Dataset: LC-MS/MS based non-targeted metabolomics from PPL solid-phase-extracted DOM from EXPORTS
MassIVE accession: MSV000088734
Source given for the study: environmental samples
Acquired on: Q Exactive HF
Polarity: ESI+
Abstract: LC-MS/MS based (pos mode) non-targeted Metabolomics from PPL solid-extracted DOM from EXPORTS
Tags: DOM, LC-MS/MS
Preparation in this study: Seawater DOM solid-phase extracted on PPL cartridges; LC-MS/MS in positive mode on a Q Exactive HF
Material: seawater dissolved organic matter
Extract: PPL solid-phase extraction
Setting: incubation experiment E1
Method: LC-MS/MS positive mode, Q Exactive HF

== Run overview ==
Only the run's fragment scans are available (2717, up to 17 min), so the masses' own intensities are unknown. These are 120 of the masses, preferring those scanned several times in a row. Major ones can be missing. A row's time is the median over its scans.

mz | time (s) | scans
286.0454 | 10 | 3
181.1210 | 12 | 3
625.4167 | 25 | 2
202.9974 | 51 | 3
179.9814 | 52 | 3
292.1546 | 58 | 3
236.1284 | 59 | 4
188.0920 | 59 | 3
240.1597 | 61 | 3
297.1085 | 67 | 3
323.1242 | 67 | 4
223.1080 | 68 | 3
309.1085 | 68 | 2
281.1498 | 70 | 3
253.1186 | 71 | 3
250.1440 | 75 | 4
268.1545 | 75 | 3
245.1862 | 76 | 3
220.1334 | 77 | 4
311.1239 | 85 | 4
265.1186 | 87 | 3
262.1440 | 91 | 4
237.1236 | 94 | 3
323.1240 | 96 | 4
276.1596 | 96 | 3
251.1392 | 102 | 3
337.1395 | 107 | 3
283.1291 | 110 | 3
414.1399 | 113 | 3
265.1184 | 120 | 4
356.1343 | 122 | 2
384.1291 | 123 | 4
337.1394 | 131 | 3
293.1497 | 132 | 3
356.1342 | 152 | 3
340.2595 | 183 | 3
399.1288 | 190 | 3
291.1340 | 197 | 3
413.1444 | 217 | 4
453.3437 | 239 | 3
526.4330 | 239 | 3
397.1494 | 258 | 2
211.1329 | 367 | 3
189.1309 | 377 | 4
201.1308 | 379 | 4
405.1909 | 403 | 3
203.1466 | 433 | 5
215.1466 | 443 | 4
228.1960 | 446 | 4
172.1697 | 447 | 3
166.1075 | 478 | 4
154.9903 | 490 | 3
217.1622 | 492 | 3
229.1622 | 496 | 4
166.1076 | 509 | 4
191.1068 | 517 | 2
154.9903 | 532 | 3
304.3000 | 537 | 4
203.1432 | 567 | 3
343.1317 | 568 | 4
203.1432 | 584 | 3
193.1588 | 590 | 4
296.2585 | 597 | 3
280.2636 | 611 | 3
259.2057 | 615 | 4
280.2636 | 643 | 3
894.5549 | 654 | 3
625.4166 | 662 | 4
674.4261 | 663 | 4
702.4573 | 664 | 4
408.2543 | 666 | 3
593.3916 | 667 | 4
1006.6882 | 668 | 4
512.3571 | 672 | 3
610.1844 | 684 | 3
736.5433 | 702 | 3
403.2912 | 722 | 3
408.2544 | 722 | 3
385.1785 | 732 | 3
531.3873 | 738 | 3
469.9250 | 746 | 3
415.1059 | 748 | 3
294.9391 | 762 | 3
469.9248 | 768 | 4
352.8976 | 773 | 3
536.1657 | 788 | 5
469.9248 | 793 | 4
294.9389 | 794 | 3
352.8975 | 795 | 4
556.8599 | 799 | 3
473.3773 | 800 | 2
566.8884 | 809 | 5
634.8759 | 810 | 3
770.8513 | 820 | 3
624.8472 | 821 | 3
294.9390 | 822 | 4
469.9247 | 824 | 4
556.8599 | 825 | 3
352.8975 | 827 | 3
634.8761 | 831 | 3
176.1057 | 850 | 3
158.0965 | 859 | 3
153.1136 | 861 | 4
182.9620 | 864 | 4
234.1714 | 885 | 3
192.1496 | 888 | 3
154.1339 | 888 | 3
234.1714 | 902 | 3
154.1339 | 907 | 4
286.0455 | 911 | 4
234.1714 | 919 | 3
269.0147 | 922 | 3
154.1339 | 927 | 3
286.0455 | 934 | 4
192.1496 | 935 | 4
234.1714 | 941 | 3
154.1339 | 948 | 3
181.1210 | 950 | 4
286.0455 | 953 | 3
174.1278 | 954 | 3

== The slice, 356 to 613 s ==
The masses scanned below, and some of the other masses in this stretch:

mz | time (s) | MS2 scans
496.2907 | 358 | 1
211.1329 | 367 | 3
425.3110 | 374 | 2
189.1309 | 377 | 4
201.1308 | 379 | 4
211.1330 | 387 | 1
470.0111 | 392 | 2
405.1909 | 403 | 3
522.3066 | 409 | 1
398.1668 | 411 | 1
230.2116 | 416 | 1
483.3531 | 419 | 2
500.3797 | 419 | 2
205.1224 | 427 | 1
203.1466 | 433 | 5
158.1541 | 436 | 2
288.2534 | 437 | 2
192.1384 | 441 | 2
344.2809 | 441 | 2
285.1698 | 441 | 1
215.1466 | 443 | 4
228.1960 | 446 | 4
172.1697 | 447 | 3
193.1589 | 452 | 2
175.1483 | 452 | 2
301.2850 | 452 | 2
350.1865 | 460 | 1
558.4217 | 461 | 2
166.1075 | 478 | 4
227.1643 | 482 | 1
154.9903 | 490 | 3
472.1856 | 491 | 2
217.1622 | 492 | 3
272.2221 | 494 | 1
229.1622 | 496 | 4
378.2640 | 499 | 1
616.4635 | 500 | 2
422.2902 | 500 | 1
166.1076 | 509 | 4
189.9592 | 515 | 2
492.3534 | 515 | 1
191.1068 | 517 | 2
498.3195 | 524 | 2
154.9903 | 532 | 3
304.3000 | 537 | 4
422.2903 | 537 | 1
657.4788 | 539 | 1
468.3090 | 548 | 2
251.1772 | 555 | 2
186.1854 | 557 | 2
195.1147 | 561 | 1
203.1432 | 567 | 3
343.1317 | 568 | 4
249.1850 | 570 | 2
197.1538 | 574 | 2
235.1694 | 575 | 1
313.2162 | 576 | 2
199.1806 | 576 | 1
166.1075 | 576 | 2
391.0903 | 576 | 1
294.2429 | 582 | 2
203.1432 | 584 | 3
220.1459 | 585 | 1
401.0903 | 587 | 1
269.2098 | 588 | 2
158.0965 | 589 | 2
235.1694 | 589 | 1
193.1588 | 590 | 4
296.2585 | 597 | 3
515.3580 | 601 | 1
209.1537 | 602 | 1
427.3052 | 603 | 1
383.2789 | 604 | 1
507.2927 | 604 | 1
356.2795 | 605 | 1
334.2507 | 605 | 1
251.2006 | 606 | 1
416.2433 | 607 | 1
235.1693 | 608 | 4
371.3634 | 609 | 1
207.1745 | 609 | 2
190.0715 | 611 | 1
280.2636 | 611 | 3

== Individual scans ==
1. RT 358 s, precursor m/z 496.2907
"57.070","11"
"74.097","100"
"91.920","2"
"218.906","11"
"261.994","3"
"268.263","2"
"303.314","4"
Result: Low-mass fragments fit 74.097 C4H12N+, 57.070 C4H9+.

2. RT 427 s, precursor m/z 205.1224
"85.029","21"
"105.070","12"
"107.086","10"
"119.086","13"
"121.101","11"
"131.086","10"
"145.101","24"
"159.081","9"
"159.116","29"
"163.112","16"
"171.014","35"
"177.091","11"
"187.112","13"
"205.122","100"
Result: The ion is C13H17O2+. Confidence 1.00.
Annotated peaks:
- 85.029 = C4H5O2+
- 105.070 = C8H9+
- 107.086 = C8H11+ loss of C5H6O2
- 119.086 = C9H11+ loss of C4H6O2
- 121.101 = C9H13+ loss of C4H4O2
- 131.086 = C10H11+ loss of C3H6O2
- 145.101 = C11H13+ loss of C2H4O2
- 159.081 = C11H11O+ loss of C2H6O
- 159.116 = C12H15+ loss of CH2O2
- 163.112 = C11H15O+ loss of C2H2O
- 177.091 = C11H13O2+ loss of C2H4
- 187.112 = C13H15O+ loss of H2O
- 205.122 = precursor

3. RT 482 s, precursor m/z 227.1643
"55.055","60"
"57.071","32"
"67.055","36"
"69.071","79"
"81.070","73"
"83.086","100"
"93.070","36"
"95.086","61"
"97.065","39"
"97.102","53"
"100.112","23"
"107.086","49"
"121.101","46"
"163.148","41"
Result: [M+H-H2O]+ of C13H24O4; a weak lead is Brassylic acid, O=C(O)CCCCCCCCCCCC(=O)O or something close to it. Confidence 0.65.
Annotated peaks:
- 55.055 = C4H7+
- 57.071 = C4H9+
- 67.055 = C5H7+
- 69.071 = C5H9+
- 81.070 = C6H9+
- 83.086 = C6H11+
- 93.070 = C7H9+
- 95.086 = C7H11+
- 97.065 = C6H9O+
- 97.102 = C7H13+
- 107.086 = C8H11+
- 121.101 = C9H13+
- 163.148 = C12H19+ loss of CH2O2 + H2O

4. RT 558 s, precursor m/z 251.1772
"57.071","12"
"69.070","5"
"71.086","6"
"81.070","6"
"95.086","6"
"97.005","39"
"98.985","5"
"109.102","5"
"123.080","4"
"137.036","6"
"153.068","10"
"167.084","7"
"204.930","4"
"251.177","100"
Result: Ion formula probably C12H28O3P+. Confidence 0.65. Class: Organic phosphonic acids and derivatives.
Annotated peaks:
- 57.071 = C4H9+
- 69.070 = C5H9+
- 71.086 = C5H11+
- 81.070 = C6H9+
- 95.086 = C7H11+
- 97.005 = CH6O3P+
- 109.102 = C8H13+
- 137.036 = C4H10O3P+
- 153.068 = C5H14O3P+ loss of C7H14
- 167.084 = C6H16O3P+ loss of C6H12
- 251.177 = precursor

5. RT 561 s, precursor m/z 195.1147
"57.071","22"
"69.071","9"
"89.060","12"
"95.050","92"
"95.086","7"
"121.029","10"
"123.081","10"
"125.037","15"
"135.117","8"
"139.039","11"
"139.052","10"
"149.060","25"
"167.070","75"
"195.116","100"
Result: Likely formula C8H19O3P ([M+H]+, ion C8H20O3P+).

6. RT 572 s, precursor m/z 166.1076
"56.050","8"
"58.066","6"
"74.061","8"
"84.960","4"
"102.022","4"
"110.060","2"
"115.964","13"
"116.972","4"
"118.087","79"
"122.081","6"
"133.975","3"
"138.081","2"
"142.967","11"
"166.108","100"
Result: The ion is C6H16NO4+. Confidence 0.93.
Annotated peaks:
- 56.050 = C3H6N+
- 58.066 = C3H8N+
- 74.061 = C3H8NO+ loss of C3H8O3
- 118.087 = C5H12NO2+ loss of CH4O2
- 122.081 = C4H12NO3+ loss of C2H4O
- 166.108 = precursor
Possible structures for C6H15NO4 [M+H]+ (probability):
- 2-hydroxy-N,N-bis(2-hydroxyethyl)ethanamine oxide, [O-][N+](CCO)(CCO)CCO: 48%
- none of these: 52%

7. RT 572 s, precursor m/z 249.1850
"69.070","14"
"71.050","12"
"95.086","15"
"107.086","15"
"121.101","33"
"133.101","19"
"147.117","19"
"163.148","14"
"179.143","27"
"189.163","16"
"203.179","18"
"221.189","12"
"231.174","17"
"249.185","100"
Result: The ion is C16H25O2+. Confidence 1.00.
Annotated peaks:
- 69.070 = C5H9+
- 71.050 = C4H7O+
- 95.086 = C7H11+
- 107.086 = C8H11+
- 121.101 = C9H13+
- 133.101 = C10H13+
- 147.117 = C11H15+
- 163.148 = C12H19+ loss of C4H6O2
- 179.143 = C12H19O+ loss of C4H6O
- 231.174 = C16H23O+ loss of H2O
- 249.185 = precursor

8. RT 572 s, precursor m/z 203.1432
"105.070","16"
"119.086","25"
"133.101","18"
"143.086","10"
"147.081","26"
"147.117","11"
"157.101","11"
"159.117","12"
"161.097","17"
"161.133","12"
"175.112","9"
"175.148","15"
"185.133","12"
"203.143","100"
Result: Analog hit: Dihydrojasmonic Acid | CCCCCC1C(=O)CCC1CC(=O)O | [M+H-2H2O]+ | delta +26.0157 | +C2H2. That gives C14H19O+. Reads as C2H2 more (two carbons and a double bond). The link is tentative.
Annotated peaks:
- 105.070 = C8H9+ loss of C6H10O
- 119.086 = C9H11+ loss of C5H8O
- 133.101 = C10H13+ loss of C4H6O
- 143.086 = C11H11+ loss of C3H8O
- 147.081 = C10H11O+ loss of C4H8
- 147.117 = C11H15+ loss of C3H4O
- 157.101 = C12H13+ loss of C2H6O
- 159.117 = C12H15+ loss of C2H4O
- 161.097 = C11H13O+ loss of C3H6
- 161.133 = C12H17+ loss of C2H2O
- 175.112 = C12H15O+ loss of C2H4
- 175.148 = C13H19+ loss of CO
- 185.133 = C14H17+ loss of H2O
- 203.143 = precursor

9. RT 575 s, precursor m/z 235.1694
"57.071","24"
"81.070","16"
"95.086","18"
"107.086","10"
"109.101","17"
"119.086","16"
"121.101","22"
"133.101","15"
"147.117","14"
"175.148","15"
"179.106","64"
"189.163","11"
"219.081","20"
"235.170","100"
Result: The ion is C15H23O2+. Confidence 1.00.
Annotated peaks:
- 57.071 = C4H9+
- 81.070 = C6H9+
- 95.086 = C7H11+
- 107.086 = C8H11+
- 109.101 = C8H13+
- 119.086 = C9H11+
- 121.101 = C9H13+
- 133.101 = C10H13+
- 147.117 = C11H15+ loss of C4H8O2
- 175.148 = C13H19+ loss of C2H4O2
- 179.106 = C11H15O2+ loss of C4H8
- 235.170 = precursor

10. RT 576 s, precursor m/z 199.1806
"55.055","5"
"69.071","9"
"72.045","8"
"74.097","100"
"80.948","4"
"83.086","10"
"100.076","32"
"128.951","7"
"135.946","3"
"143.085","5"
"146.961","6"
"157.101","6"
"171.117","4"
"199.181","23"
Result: Likely formula C11H22N2O ([M+H]+, ion C11H23N2O+). Confidence 0.93. Class: Organic carbonic acids and derivatives.
Annotated peaks:
- 55.055 = C4H7+
- 69.071 = C5H9+
- 72.045 = C3H6NO+
- 74.097 = C4H12N+
- 83.086 = C6H11+
- 100.076 = C5H10NO+ loss of C6H13N
- 199.181 = precursor
Possible structures for C11H22N2O [M+H]+ (probability):
- 3-cyclohexyl-1,1-diethylurea, CCN(CC)C(=O)NC1CCCCC1: 20%
- none of these: 80%

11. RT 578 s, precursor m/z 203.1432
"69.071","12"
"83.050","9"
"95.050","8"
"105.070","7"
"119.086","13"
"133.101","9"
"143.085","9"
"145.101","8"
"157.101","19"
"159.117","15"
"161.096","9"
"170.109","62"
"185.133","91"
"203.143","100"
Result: The ion is C14H19O+. Confidence 1.00.
Annotated peaks:
- 69.071 = C5H9+
- 83.050 = C5H7O+
- 95.050 = C6H7O+
- 105.070 = C8H9+ loss of C6H10O
- 119.086 = C9H11+ loss of C5H8O
- 133.101 = C10H13+ loss of C4H6O
- 143.085 = C11H11+ loss of C3H8O
- 145.101 = C11H13+ loss of C3H6O
- 157.101 = C12H13+ loss of C2H6O
- 159.117 = C12H15+ loss of C2H4O
- 161.096 = C11H13O+ loss of C3H6
- 170.109 = C13H14+•
- 185.133 = C14H17+ loss of H2O
- 203.143 = precursor

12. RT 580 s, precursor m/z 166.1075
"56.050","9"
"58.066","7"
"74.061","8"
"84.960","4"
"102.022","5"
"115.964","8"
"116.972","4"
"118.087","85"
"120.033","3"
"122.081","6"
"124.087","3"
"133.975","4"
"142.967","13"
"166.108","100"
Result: The ion is C6H16NO4+. Confidence 0.93.
Annotated peaks:
- 56.050 = C3H6N+
- 58.066 = C3H8N+
- 74.061 = C3H8NO+ loss of C3H8O3
- 118.087 = C5H12NO2+ loss of CH4O2
- 122.081 = C4H12NO3+ loss of C2H4O
- 166.108 = precursor
Possible structures for C6H15NO4 [M+H]+ (probability):
- 2-hydroxy-N,N-bis(2-hydroxyethyl)ethanamine oxide, [O-][N+](CCO)(CCO)CCO: 48%
- none of these: 52%

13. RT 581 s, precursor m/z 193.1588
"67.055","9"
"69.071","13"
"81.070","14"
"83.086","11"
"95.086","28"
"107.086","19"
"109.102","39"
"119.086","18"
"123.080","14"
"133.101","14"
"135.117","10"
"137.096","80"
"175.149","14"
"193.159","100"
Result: Likely formula C13H20O ([M+H]+, ion C13H21O+). Confidence 0.80.
Annotated peaks:
- 67.055 = C5H7+
- 69.071 = C5H9+
- 81.070 = C6H9+
- 83.086 = C6H11+
- 95.086 = C7H11+ loss of C6H10O
- 107.086 = C8H11+ loss of C5H10O
- 109.102 = C8H13+ loss of C5H8O
- 119.086 = C9H11+ loss of C4H10O
- 123.080 = C8H11O+ loss of C5H10
- 133.101 = C10H13+ loss of C3H8O
- 135.117 = C10H15+ loss of C3H6O
- 137.096 = C9H13O+ loss of C4H8
- 175.149 = C13H19+ loss of H2O
- 193.159 = precursor
Possible structures for C13H20O [M+H]+ (probability):
- beta-ionone, CC(=O)C=CC1=C(C)CCCC1(C)C: 29%
- 2-methyl-3-(2,6,6-trimethylcyclohex-2-en-1-yl)prop-2-enal, CC(C=O)=CC1C(C)=CCCC1(C)C: 4%
- 3a,6-dimethyl-6a-propan-2-yl-3,4-dihydro-1H-pentalen-2-one, CC1=CCC2(C)CC(=O)CC12C(C)C: 4%
- CC(C)=C1CCC2(C)CC(=O)CC12C: 3%
- none of these: 60%

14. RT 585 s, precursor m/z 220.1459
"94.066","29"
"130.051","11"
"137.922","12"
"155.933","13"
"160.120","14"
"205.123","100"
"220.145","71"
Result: Likely formula C12H17N3O ([M+H]+, ion C12H18N3O+). Confidence 0.77.
Annotated peaks:
- 94.066 = C6H8N+
- 205.123 = C11H15N3O+•
- 220.145 = precursor

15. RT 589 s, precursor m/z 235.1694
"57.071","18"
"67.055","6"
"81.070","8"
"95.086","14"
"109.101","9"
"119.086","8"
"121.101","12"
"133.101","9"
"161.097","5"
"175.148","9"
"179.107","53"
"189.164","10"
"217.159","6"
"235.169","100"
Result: Likely formula C15H22O2 ([M+H]+, ion C15H23O2+). Confidence 0.94.
Annotated peaks:
- 57.071 = C4H9+
- 67.055 = C5H7+
- 81.070 = C6H9+
- 95.086 = C7H11+
- 109.101 = C8H13+
- 119.086 = C9H11+
- 121.101 = C9H13+
- 133.101 = C10H13+
- 161.097 = C11H13O+ loss of C4H10O
- 175.148 = C13H19+ loss of C2H4O2
- 179.107 = C11H15O2+ loss of C4H8
- 189.164 = C14H21+ loss of CH2O2
- 217.159 = C15H21O+ loss of H2O
- 235.169 = precursor
Possible structures for C15H22O2 [M+H]+ (probability):
- 3,5-Ditert-butyl-4-hydroxybenzaldehyde, CC(C)(C)c1cc(C=O)cc(C(C)(C)C)c1O: 21%
- 3,5-Di-tert-butylsalicylaldehyde, CC(C)(C)c1cc(C=O)c(O)c(C(C)(C)C)c1: 13%
- 3,5-Di-tert-butylbenzoic acid, CC(C)(C)c1cc(C(=O)O)cc(C(C)(C)C)c1: 4%
- none of these: 62%

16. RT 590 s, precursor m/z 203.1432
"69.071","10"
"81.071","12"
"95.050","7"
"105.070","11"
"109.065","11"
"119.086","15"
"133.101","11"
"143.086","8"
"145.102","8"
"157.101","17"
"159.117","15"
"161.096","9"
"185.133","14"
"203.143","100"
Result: Level 3: related to the [M+H-2H2O]+ ion of Dihydrojasmonic Acid, CCCCCC1C(=O)CCC1CC(=O)O, with +C2H2 (+26.0157 Da). Ion formula C14H19O+. Likely change: C2H2 more (two carbons and a double bond). Treat the relationship as a lead only.
Annotated peaks:
- 69.071 = C5H9+
- 81.071 = C6H9+
- 95.050 = C6H7O+
- 105.070 = C8H9+ loss of C6H10O
- 109.065 = C7H9O+ loss of C7H10
- 119.086 = C9H11+ loss of C5H8O
- 133.101 = C10H13+ loss of C4H6O
- 143.086 = C11H11+ loss of C3H8O
- 145.102 = C11H13+ loss of C3H6O
- 157.101 = C12H13+ loss of C2H6O
- 159.117 = C12H15+ loss of C2H4O
- 161.096 = C11H13O+ loss of C3H6
- 185.133 = C14H17+ loss of H2O
- 203.143 = precursor

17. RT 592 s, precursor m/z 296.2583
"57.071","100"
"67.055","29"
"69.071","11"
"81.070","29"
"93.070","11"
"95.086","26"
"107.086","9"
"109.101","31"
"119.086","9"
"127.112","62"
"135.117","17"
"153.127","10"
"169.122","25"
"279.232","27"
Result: The ion is C18H34NO2+. Confidence 0.99.
Annotated peaks:
- 57.071 = C4H9+
- 67.055 = C5H7+
- 69.071 = C5H9+
- 81.070 = C6H9+
- 93.070 = C7H9+
- 95.086 = C7H11+
- 107.086 = C8H11+
- 109.101 = C8H13+
- 119.086 = C9H11+
- 127.112 = C8H15O+
- 135.117 = C10H15+
- 153.127 = C10H17O+
- 169.122 = C10H17O2+

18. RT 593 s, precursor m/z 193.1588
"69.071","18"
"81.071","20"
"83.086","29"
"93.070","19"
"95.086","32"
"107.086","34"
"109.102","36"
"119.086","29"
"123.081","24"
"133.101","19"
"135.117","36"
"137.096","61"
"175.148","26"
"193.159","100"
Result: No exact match. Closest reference: 2-Methyl-6-methylidene-9-propan-2-yl-11-oxatricyclo[6.2.1.01,5]undecan-8-ol, C=C1CC2(O)OC3(CC2C(C)C)C(C)CCC13 ([M+H-H2O]+ 219.1743), shifted by -26.0157 (-C2H2). That gives C13H21O+. The link is tentative.
Annotated peaks:
- 69.071 = C5H9+
- 81.071 = C6H9+
- 83.086 = C6H11+
- 93.070 = C7H9+
- 95.086 = C7H11+ loss of C6H10O
- 107.086 = C8H11+ loss of C5H10O
- 109.102 = C8H13+ loss of C5H8O
- 119.086 = C9H11+ loss of C4H10O
- 123.081 = C8H11O+ loss of C5H10
- 133.101 = C10H13+ loss of C3H8O
- 135.117 = C10H15+ loss of C3H6O
- 137.096 = C9H13O+ loss of C4H8
- 175.148 = C13H19+ loss of H2O
- 193.159 = precursor

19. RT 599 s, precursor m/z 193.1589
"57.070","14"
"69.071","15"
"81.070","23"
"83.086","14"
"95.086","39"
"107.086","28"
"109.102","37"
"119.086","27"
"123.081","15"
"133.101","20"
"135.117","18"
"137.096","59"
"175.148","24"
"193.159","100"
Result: Likely formula C13H20O ([M+H]+, ion C13H21O+). Confidence 0.80.
Annotated peaks:
- 57.070 = C4H9+
- 69.071 = C5H9+
- 81.070 = C6H9+
- 83.086 = C6H11+
- 95.086 = C7H11+ loss of C6H10O
- 107.086 = C8H11+ loss of C5H10O
- 109.102 = C8H13+ loss of C5H8O
- 119.086 = C9H11+ loss of C4H10O
- 123.081 = C8H11O+ loss of C5H10
- 133.101 = C10H13+ loss of C3H8O
- 135.117 = C10H15+ loss of C3H6O
- 137.096 = C9H13O+ loss of C4H8
- 175.148 = C13H19+ loss of H2O
- 193.159 = precursor
Possible structures for C13H20O [M+H]+ (probability):
- beta-ionone, CC(=O)C=CC1=C(C)CCCC1(C)C: 29%
- 2-methyl-3-(2,6,6-trimethylcyclohex-2-en-1-yl)prop-2-enal, CC(C=O)=CC1C(C)=CCCC1(C)C: 4%
- 3a,6-dimethyl-6a-propan-2-yl-3,4-dihydro-1H-pentalen-2-one, CC1=CCC2(C)CC(=O)CC12C(C)C: 4%
- CC(C)=C1CCC2(C)CC(=O)CC12C: 3%
- none of these: 60%

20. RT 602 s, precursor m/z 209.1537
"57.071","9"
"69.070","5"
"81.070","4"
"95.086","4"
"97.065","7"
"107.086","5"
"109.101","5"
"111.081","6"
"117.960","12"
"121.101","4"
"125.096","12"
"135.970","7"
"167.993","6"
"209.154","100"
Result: The ion is C13H21O2+. Confidence 1.00.
Annotated peaks:
- 57.071 = C4H9+
- 69.070 = C5H9+
- 81.070 = C6H9+
- 95.086 = C7H11+
- 97.065 = C6H9O+
- 107.086 = C8H11+
- 109.101 = C8H13+
- 111.081 = C7H11O+ loss of C6H10O
- 121.101 = C9H13+ loss of C4H8O2
- 125.096 = C8H13O+ loss of C5H8O
- 209.154 = precursor

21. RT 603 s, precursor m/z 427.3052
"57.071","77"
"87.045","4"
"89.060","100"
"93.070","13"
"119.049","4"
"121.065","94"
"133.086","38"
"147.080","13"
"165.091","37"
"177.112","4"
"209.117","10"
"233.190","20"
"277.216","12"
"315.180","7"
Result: Tentatively CC(C)(C)CC(C)(C)c1ccc(OCCOCCOCCOCCOCCO)cc1 (C24H42O6, [M+H]+). Confidence 0.69.
Annotated peaks:
- 57.071 = C4H9+
- 87.045 = C4H7O2+
- 93.070 = C7H9+
- 121.065 = C8H9O+
- 147.080 = C10H11O+
- 165.091 = C10H13O2+
- 209.117 = C12H17O3+
- 233.190 = C16H25O+
- 277.216 = C18H29O2+
Possible structures for C24H42O6 [M+H]+ (probability):
- CC(C)(C)CC(C)(C)c1ccc(OCCOCCOCCOCCOCCO)cc1: 69%
- none of these: 31%

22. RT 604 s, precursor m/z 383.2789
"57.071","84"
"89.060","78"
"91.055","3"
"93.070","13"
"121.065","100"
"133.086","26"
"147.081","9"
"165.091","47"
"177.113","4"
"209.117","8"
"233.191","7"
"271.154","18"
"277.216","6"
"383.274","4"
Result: [M+H]+ of C22H38O5, probably Triton X-45(n=4), CC(C)(C)CC(C)(C)c1ccc(OCCOCCOCCOCCO)cc1. Confidence 0.77. Class: Benzene and substituted derivatives.
Annotated peaks:
- 57.071 = C4H9+ (piece *C(C)(C)C)
- 93.070 = C7H9+
- 121.065 = C8H9O+
- 147.081 = C10H11O+
- 165.091 = C10H13O2+
- 233.191 = C16H25O+ (piece *CCOc1ccc(C(C)(C)CC(C)(C)C)cc1)
Possible structures for C22H38O5 [M+H]+ (probability):
- Triton X-45(n=4), CC(C)(C)CC(C)(C)c1ccc(OCCOCCOCCOCCO)cc1: 77%
- none of these: 23%

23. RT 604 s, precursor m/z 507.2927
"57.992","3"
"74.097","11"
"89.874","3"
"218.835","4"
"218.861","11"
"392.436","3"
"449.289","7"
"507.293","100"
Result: Ion formula probably C26H44NaO8+. This scan alone may not settle the call.

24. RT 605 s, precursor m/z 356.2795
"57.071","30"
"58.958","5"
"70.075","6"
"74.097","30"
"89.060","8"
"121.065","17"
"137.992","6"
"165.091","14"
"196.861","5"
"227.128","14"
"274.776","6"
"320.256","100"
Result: The ion is C20H38NO4+. Confidence 0.98.
Annotated peaks:
- 57.071 = C4H9+
- 121.065 = C8H9O+
- 165.091 = C10H13O2+
- 227.128 = C12H19O4+

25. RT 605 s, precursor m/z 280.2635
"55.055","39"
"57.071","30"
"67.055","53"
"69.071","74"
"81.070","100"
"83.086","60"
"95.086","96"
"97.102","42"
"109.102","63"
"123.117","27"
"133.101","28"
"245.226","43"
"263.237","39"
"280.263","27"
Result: A weak lead: FA 18:2 amide, C18H33NO, [M+H]+. Confidence 0.66.
Annotated peaks:
- 55.055 = C4H7+
- 57.071 = C4H9+
- 67.055 = C5H7+
- 69.071 = C5H9+
- 81.070 = C6H9+
- 83.086 = C6H11+
- 95.086 = C7H11+
- 97.102 = C7H13+
- 109.102 = C8H13+
- 123.117 = C9H15+
- 133.101 = C10H13+
- 263.237 = C18H31O+ loss of NH3
- 280.263 = precursor

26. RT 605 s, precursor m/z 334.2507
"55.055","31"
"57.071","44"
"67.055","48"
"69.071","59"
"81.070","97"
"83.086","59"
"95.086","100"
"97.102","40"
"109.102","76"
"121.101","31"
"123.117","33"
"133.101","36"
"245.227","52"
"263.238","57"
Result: Low-mass fragments fit 133.101 C10H13+, 123.117 C9H15+, 121.101 C9H13+, 109.102 C8H13+, 97.102 C7H13+, 95.086 C7H11+, 83.086 C6H11+, 81.070 C6H9+, 69.071 C5H9+, 67.055 C5H7+.

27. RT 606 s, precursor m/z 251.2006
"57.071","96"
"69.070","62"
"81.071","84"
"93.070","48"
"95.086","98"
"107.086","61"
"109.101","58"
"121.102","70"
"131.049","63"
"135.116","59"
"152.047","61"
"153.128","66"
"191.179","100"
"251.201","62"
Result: [M+H]+ of C16H26O2, probably Sclareolide, CC1(C)CCCC2(C)C1CCC1(C)OC(=O)CC12. Confidence 0.73.
Annotated peaks:
- 57.071 = C4H9+
- 69.070 = C5H9+
- 81.071 = C6H9+
- 93.070 = C7H9+
- 95.086 = C7H11+
- 107.086 = C8H11+
- 109.101 = C8H13+
- 121.102 = C9H13+
- 135.116 = C10H15+
- 153.128 = C10H17O+ loss of C6H10O
- 191.179 = C14H23+ loss of C2H4O2
- 251.201 = precursor
Possible structures for C16H26O2 [M+H]+ (probability):
- Sclareolide, CC1(C)CCCC2(C)C1CCC1(C)OC(=O)CC12: 73%
- none of these: 27%

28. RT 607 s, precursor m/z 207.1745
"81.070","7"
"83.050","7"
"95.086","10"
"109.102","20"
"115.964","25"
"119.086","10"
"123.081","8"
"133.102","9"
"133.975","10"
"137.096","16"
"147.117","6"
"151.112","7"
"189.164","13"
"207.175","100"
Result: Likely formula C14H22O ([M+H]+, ion C14H23O+). Confidence 0.75.
Annotated peaks:
- 81.070 = C6H9+
- 83.050 = C5H7O+
- 95.086 = C7H11+
- 109.102 = C8H13+ loss of C6H10O
- 119.086 = C9H11+ loss of C5H12O
- 123.081 = C8H11O+ loss of C6H12
- 133.102 = C10H13+ loss of C4H10O
- 137.096 = C9H13O+ loss of C5H10
- 147.117 = C11H15+ loss of C3H8O
- 151.112 = C10H15O+ loss of C4H8
- 189.164 = C14H21+ loss of H2O
- 207.175 = precursor

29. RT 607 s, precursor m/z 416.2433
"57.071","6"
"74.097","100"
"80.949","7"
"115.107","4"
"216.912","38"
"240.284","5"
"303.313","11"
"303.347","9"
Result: Ion formula probably C24H34NO5+. This scan alone may not settle the call. Confidence 0.71.
Annotated peaks:
- 57.071 = C4H9+
- 74.097 = C4H12N+

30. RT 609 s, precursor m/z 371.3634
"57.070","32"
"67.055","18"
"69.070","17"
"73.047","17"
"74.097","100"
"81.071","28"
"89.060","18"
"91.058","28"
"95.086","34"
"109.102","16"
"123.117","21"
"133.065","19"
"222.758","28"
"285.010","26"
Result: Ion formula probably C22H47N2O2+. This scan alone may not settle the call. Confidence 0.84.
Annotated peaks:
- 57.070 = C4H9+
- 67.055 = C5H7+
- 69.070 = C5H9+
- 74.097 = C4H12N+
- 81.071 = C6H9+
- 95.086 = C7H11+
- 109.102 = C8H13+
- 123.117 = C9H15+

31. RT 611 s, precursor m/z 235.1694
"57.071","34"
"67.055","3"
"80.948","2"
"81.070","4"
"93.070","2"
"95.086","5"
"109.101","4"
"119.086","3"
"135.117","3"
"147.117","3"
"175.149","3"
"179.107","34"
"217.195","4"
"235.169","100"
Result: Likely formula C15H22O2 ([M+H]+, ion C15H23O2+). Confidence 0.99.
Annotated peaks:
- 57.071 = C4H9+
- 67.055 = C5H7+
- 81.070 = C6H9+
- 93.070 = C7H9+
- 95.086 = C7H11+
- 109.101 = C8H13+
- 119.086 = C9H11+
- 135.117 = C10H15+
- 147.117 = C11H15+ loss of C4H8O2
- 175.149 = C13H19+ loss of C2H4O2
- 179.107 = C11H15O2+ loss of C4H8
- 235.169 = precursor
Possible structures for C15H22O2 [M+H]+ (probability):
- 3,5-Ditert-butyl-4-hydroxybenzaldehyde, CC(C)(C)c1cc(C=O)cc(C(C)(C)C)c1O: 22%
- 3,5-Di-tert-butylsalicylaldehyde, CC(C)(C)c1cc(C=O)c(O)c(C(C)(C)C)c1: 13%
- 3,5-Di-tert-butylbenzoic acid, CC(C)(C)c1cc(C(=O)O)cc(C(C)(C)C)c1: 4%
- none of these: 61%

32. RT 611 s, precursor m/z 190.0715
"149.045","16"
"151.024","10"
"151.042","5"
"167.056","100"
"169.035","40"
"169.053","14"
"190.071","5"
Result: Reads as siloxane background ion. Confidence 0.95.

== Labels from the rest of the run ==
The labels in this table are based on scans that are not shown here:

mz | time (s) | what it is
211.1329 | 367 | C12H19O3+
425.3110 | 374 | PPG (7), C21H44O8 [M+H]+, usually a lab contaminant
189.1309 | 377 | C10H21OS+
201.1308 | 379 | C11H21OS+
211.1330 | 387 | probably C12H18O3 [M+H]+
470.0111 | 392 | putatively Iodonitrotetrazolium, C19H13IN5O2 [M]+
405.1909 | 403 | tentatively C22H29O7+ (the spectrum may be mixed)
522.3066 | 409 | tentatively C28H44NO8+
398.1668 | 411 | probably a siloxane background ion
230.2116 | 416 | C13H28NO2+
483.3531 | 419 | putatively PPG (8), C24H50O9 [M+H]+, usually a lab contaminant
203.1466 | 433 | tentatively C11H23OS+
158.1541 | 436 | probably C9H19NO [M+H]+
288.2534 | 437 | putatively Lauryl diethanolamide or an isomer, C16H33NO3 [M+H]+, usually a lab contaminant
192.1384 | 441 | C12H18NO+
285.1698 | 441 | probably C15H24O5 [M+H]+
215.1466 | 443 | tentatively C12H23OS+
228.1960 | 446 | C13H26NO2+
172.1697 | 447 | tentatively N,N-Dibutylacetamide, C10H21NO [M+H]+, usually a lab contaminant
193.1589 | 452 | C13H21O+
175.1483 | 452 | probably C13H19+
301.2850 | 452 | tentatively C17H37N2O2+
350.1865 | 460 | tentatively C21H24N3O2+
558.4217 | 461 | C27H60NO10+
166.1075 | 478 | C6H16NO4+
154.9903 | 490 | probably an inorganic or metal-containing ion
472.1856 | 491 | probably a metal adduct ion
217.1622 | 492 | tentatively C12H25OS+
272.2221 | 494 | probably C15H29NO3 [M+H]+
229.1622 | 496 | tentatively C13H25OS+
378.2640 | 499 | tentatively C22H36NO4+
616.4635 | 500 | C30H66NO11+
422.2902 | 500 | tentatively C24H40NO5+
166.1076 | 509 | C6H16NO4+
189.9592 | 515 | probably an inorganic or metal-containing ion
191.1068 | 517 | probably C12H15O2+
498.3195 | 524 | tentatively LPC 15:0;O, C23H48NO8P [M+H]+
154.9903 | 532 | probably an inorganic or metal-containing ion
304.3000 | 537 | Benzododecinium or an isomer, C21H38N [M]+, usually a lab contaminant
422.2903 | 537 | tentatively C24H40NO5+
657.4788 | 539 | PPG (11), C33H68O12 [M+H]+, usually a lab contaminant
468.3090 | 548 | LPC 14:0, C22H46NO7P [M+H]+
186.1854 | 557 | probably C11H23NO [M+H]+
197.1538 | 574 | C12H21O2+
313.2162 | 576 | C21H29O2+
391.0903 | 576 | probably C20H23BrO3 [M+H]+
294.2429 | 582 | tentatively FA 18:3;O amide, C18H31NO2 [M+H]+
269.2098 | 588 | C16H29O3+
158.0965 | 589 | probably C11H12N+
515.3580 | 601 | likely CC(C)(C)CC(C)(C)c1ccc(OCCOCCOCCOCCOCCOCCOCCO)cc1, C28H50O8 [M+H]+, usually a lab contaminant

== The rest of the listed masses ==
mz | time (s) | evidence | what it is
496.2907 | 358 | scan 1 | not assigned
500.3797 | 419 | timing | probably [M+NH4]+ of the molecule that gives 483.3531 (putatively PPG (8)), usually a lab contaminant
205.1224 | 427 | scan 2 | C13H17O2+
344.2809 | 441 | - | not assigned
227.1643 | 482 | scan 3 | tentatively Brassylic acid or an isomer, C13H24O4 [M+H-H2O]+, usually a lab contaminant
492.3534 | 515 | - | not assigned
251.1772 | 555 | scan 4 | tentatively C12H28O3P+
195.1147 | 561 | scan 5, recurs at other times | probably C8H19O3P [M+H]+ (perhaps background, or a peak's tail)
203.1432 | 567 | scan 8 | C14H19O+
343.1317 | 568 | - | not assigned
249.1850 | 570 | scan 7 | C16H25O2+
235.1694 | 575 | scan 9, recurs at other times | C15H23O2+ (perhaps background, or a peak's tail)
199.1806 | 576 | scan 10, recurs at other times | probably C11H22N2O [M+H]+ (perhaps background, or a peak's tail)
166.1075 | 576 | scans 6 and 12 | C6H16NO4+
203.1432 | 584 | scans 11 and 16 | C14H19O+
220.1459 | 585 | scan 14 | probably C12H17N3O [M+H]+
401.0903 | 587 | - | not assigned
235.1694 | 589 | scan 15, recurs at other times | probably C15H22O2 [M+H]+ (perhaps background, or a peak's tail)
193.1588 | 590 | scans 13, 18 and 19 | probably C13H20O [M+H]+
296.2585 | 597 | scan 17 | C18H34NO2+
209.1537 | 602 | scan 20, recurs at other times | C13H21O2+ (perhaps background, or a peak's tail)
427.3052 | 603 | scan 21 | tentatively CC(C)(C)CC(C)(C)c1ccc(OCCOCCOCCOCCOCCO)cc1, C24H42O6 [M+H]+, usually a lab contaminant
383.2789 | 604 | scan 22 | likely Triton X-45(n=4), C22H38O5 [M+H]+, usually a lab contaminant
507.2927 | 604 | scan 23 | tentatively C26H44NaO8+
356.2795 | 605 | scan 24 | C20H38NO4+, in a PEG-type series, so probably a contaminant
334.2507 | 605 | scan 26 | not assigned
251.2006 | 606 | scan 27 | likely Sclareolide, C16H26O2 [M+H]+
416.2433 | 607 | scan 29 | tentatively C24H34NO5+
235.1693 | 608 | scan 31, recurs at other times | probably C15H22O2 [M+H]+ (perhaps background, or a peak's tail)
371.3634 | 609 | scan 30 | tentatively C22H47N2O2+
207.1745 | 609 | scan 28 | probably C14H22O [M+H]+
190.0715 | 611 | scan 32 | probably a siloxane background ion
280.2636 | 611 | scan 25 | tentatively FA 18:2 amide, C18H33NO [M+H]+

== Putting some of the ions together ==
- At 419 s, 2 masses probably come from one molecule, putatively PPG (8) (C24H50O9), usually a lab contaminant: 483.3531 [M+H]+ and 500.3797 [M+NH4]+.